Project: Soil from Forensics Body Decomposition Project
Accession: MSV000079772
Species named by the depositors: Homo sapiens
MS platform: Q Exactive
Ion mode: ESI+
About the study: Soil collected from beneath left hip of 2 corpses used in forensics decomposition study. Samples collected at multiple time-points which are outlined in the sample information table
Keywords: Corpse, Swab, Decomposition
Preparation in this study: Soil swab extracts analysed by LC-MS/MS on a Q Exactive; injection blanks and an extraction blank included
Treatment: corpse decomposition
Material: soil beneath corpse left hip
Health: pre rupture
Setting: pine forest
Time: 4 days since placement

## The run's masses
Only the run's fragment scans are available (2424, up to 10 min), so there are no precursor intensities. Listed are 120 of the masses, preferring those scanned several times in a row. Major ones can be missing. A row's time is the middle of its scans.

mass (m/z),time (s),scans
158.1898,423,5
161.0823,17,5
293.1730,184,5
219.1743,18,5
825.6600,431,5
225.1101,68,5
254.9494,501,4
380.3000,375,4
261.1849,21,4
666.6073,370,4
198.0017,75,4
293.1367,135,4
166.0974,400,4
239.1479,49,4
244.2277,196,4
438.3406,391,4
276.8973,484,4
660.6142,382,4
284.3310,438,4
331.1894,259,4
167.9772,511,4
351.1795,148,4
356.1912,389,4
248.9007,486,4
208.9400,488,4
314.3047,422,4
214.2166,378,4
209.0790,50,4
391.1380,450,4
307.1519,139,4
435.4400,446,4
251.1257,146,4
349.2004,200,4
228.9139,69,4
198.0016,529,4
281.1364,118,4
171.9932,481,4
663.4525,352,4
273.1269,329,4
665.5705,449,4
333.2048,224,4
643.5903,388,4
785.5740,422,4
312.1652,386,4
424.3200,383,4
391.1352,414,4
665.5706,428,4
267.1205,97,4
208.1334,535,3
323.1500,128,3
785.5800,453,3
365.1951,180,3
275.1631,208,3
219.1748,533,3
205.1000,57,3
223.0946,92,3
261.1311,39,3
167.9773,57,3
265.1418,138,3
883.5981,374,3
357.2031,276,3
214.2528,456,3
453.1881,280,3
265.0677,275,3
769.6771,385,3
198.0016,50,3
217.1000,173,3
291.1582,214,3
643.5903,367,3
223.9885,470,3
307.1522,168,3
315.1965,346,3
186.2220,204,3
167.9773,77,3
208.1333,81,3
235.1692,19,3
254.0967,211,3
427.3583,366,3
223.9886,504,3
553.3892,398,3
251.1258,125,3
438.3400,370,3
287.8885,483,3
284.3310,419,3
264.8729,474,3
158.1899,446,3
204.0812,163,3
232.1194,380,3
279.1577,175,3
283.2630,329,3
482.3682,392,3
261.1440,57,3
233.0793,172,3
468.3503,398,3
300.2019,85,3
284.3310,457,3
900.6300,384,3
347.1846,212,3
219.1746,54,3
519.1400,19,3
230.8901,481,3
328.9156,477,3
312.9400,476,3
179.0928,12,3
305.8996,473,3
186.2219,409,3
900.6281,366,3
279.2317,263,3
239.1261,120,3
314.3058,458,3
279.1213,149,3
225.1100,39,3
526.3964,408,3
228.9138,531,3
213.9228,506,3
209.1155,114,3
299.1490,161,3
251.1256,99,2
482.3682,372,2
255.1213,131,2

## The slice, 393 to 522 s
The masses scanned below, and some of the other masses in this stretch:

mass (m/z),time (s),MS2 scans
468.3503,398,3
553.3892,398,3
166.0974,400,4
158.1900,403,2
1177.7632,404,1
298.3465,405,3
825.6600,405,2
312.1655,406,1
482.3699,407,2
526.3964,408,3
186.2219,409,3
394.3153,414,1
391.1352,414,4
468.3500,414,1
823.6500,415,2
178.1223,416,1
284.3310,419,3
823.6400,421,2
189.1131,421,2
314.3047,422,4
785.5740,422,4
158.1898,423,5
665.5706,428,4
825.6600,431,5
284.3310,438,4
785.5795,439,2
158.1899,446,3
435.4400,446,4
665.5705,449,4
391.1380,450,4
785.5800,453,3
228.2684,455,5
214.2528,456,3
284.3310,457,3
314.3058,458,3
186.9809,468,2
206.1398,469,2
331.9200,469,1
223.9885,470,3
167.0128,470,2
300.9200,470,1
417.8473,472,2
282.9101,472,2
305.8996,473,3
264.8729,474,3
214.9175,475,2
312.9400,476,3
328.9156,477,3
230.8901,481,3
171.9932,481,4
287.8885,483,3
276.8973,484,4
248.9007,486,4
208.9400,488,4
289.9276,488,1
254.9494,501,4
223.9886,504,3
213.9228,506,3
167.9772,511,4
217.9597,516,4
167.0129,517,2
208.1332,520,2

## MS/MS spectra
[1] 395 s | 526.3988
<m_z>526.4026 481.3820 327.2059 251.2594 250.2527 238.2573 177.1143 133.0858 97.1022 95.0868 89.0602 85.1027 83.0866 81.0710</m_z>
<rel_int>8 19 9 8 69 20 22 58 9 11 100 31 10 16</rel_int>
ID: Tentative composition C26H56NO9+. This scan alone may not settle the call. Confidence 0.63.
Annotated peaks: 250.2527: C17H32N+; 177.1143: C11H15NO+•; 133.0858: C6H13O3+; 97.1022: C7H13+; 95.0868: C7H11+; 89.0602: C4H9O2+; 83.0866: C6H11+; 81.0710: C6H9+

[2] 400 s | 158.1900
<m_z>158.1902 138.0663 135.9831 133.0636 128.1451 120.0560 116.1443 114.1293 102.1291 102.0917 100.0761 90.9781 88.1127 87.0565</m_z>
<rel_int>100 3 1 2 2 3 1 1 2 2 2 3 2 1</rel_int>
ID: Composition C10H24N+; not identified further.

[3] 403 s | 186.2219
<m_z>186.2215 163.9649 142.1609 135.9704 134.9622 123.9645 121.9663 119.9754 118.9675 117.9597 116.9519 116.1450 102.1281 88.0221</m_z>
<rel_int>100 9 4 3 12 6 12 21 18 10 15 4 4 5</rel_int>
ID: Tentative composition C12H28N+. May be an in-source fragment.

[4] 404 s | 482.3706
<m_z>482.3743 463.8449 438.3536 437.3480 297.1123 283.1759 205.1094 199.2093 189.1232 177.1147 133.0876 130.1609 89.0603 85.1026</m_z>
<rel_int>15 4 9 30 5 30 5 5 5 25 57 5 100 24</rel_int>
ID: Tentative composition C24H52NO8+. Confidence 0.85. Class: Carboxylic acids and derivatives.
Annotated peaks: 482.3743: precursor; 437.3480: C23H49O7+ loss of CH3NO; 283.1759: C12H27O7+; 177.1147: C11H15NO+•; 89.0603: C4H9O2+; 85.1026: C6H13+

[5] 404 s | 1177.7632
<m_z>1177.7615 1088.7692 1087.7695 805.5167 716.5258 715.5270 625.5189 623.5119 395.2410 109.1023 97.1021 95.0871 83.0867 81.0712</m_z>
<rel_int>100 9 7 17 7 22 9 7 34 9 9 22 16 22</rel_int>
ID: Fragments with one fitting formula: 109.1023 C8H13+, 97.1021 C7H13+, 83.0867 C6H11+, 81.0712 C6H9+.

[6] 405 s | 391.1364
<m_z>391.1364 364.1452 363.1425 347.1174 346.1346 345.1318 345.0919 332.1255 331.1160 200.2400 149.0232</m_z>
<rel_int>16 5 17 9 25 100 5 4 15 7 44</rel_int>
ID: Mass differences fit CO to 363.1425, CH2O2 to 345.1318, C2H4O2 to 331.1160.

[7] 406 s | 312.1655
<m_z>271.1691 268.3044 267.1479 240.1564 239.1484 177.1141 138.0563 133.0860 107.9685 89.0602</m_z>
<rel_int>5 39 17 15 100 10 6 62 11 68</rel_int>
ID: Ranked ion formulas (unconfirmed): C12H26NO8+, score 0.56. The first would be C12H22O8 as [M+NH4]+. Under C12H26NO8+: fragments: 239.1484 C10H23O6+, 133.0860 C6H13O3+, 89.0602 C4H9O2+.

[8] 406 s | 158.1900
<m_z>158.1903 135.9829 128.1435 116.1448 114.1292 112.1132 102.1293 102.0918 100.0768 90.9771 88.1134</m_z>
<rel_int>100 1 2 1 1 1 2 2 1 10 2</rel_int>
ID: Tentative composition C10H24N+. This scan alone may not settle the call.

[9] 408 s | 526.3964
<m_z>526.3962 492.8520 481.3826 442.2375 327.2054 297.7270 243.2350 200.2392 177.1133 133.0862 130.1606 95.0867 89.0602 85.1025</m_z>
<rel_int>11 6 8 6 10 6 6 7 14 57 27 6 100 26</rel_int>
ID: Tentative composition C26H56NO9+. Confidence 0.66.
Ranked candidates: CCCCCCCCCCCC(=O)OCCOCCOCCOCCOCCOCCOCCO as [M+NH4]+: 23%; CCCCCCCCOCCOCCOCCOCCOCCOCCOCCOCCOCCN as [M+H]+: 4%; other: 73%
Annotated peaks: 526.3962: precursor; 200.2392: C13H30N+; 177.1133: C8H17O4+; 133.0862: C6H13O3+; 95.0867: C7H11+; 89.0602: C4H9O2+; 85.1025: C6H13+

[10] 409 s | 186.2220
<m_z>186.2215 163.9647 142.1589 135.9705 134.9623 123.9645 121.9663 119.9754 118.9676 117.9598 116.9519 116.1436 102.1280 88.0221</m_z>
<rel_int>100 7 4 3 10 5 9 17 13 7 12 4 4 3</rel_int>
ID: Tentative composition C12H28N+. May be an in-source fragment.

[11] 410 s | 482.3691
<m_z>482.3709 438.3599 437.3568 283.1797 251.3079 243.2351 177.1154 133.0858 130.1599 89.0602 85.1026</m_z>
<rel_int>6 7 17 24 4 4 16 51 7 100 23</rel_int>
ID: C24H52NO8+; most likely C24H48O8 as [M+NH4]+. No structure assigned. This scan alone may not settle the call. Confidence 0.90.
Annotated peaks: 482.3709: precursor; 177.1154: C11H15NO+•; 133.0858: C6H13O3+; 89.0602: C4H9O2+

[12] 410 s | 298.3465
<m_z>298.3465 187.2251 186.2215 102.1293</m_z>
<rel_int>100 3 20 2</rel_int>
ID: Composition C20H44N+; not identified further. Confidence 0.96. Class: Organonitrogen compounds. This scan alone may not settle the call.
Annotated peaks: 298.3465: precursor; 186.2215: C12H28N+

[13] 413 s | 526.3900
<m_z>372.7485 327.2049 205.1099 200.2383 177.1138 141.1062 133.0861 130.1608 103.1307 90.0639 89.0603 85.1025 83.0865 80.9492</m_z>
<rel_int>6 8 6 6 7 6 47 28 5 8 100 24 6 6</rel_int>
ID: Fragments with one fitting formula: 89.0603 C4H9O2+, 85.1025 C6H13+, 83.0865 C6H11+.

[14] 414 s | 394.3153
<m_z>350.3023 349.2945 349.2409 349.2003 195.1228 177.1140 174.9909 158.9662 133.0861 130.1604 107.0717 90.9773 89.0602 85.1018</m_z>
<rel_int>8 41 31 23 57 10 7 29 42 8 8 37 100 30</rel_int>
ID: C20H44NO6+; most likely C20H40O6 as [M+NH4]+. No structure assigned. Confidence 0.86. Class: Carboxylic acids and derivatives.
Ranked candidates for C20H40O6 [M+NH4]+: CCCCCCCCCCCOCCOCCOCCOCCOC=O (in silico): 11%; CCCCCCCCC=COCCOCCOCCOCCOCCO (in silico): 3%; other: 86%
Annotated peaks: 349.2945: C19H41O5+ loss of CH3NO; 195.1228: C8H19O5+; 133.0861: C6H13O3+; 107.0717: C4H11O3+; 89.0602: C4H9O2+; 85.1018: C6H13+

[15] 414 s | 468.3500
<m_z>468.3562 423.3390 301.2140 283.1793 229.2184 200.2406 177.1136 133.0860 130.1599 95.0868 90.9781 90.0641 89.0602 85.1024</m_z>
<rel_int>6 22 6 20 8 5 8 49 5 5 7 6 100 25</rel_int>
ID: Fragments with one fitting formula: 89.0602 C4H9O2+, 85.1024 C6H13+.

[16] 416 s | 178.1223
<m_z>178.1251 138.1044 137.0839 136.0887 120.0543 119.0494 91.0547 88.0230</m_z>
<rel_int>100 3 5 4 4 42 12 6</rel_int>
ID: Mass differences fit C3H9N to 119.0494. Ranked ion formulas (unconfirmed): C11H16NO+, score 0.74. The first would be C11H15NO as [M+H]+. Under C11H16NO+: assigned product ions: 119.0494 C8H7O+, 91.0547 C7H7+.

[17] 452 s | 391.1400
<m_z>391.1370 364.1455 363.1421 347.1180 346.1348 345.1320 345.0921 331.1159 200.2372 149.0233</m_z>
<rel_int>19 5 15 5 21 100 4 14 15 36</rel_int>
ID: Tentative composition C20H23O8+. The call may need more than this one scan. Confidence 0.56.
Annotated peaks: 391.1370: precursor; 363.1421: C19H23O7+ loss of CO; 345.1320: C19H21O6+ loss of CH2O2; 149.0233: C8H5O3+

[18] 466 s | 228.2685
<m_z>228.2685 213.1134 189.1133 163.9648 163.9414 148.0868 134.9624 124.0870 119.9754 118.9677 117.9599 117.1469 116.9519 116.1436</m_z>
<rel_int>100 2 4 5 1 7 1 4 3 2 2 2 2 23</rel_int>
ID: Composition C15H34N+; not identified further.

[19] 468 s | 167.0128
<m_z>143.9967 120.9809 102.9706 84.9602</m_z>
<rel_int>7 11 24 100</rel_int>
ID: Likely inorganic or metal-containing ion. Confidence 0.80.

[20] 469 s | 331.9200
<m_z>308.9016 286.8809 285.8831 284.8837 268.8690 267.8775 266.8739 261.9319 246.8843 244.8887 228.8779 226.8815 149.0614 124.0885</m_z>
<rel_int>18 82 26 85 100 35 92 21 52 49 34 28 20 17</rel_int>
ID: Likely inorganic or metal-containing ion. Confidence 0.80.

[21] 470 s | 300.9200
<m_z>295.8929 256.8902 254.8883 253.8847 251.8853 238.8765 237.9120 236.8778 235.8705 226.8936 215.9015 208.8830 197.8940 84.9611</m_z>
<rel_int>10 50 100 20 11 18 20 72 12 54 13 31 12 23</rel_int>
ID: Likely inorganic or metal-containing ion. Confidence 0.80.

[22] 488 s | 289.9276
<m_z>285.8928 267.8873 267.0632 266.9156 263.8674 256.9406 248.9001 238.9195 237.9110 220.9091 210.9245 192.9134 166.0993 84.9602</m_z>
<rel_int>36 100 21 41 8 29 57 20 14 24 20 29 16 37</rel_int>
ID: Likely inorganic or metal-containing ion. Confidence 0.80.

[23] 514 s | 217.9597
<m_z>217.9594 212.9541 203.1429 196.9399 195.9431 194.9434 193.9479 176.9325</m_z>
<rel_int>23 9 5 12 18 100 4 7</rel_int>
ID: Likely inorganic or metal-containing ion. Confidence 0.80.

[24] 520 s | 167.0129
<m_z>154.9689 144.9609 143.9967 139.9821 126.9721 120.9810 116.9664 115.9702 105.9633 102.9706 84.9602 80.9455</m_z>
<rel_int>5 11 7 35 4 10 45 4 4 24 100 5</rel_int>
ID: Likely inorganic or metal-containing ion. Confidence 0.80.

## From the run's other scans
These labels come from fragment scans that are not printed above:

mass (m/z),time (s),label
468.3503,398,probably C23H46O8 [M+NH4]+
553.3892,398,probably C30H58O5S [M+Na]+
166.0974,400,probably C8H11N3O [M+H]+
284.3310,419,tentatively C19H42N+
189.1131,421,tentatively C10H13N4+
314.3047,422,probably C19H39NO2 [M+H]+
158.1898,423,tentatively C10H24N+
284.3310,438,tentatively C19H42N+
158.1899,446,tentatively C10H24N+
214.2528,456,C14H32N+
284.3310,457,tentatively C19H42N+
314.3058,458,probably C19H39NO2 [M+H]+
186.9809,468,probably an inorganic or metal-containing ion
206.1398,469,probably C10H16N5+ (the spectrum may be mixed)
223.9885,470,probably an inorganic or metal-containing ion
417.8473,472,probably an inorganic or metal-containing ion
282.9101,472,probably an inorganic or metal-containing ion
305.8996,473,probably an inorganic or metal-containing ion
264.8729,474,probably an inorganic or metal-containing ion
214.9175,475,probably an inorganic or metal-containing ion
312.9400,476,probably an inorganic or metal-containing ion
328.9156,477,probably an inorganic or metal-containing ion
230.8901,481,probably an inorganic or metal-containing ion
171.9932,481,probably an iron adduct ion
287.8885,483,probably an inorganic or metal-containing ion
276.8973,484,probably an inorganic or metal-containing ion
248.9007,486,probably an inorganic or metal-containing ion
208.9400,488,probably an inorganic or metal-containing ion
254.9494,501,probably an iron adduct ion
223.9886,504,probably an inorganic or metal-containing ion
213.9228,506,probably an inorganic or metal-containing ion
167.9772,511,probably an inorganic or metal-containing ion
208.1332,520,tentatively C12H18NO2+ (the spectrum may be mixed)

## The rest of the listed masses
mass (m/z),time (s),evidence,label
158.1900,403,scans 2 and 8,probably C10H24N+
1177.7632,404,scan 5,unlabelled
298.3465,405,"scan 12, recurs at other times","probably C20H44N+ (perhaps background, or a peak's tail)"
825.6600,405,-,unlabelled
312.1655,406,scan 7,unlabelled
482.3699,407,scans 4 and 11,probably C24H48O8 [M+NH4]+
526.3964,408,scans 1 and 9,tentatively C26H56NO9+
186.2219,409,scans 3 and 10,tentatively C12H28N+
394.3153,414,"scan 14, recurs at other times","probably C20H40O6 [M+NH4]+ (perhaps background, or a peak's tail)"
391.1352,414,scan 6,unlabelled
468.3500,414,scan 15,unlabelled
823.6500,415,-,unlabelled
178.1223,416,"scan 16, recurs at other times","unlabelled (perhaps background, or a peak's tail)"
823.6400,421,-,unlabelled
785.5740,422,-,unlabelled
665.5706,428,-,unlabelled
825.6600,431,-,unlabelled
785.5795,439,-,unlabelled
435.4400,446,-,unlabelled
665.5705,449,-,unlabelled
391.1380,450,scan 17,tentatively C20H23O8+
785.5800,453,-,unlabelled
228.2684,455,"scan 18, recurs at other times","probably C15H34N+ (perhaps background, or a peak's tail)"
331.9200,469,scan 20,probably an inorganic or metal-containing ion
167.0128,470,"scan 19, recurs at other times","probably an inorganic or metal-containing ion (perhaps background, or a peak's tail)"
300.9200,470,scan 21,probably an inorganic or metal-containing ion
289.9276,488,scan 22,probably an inorganic or metal-containing ion
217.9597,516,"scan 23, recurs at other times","probably an inorganic or metal-containing ion (perhaps background, or a peak's tail)"
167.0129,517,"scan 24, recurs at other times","probably an inorganic or metal-containing ion (perhaps background, or a peak's tail)"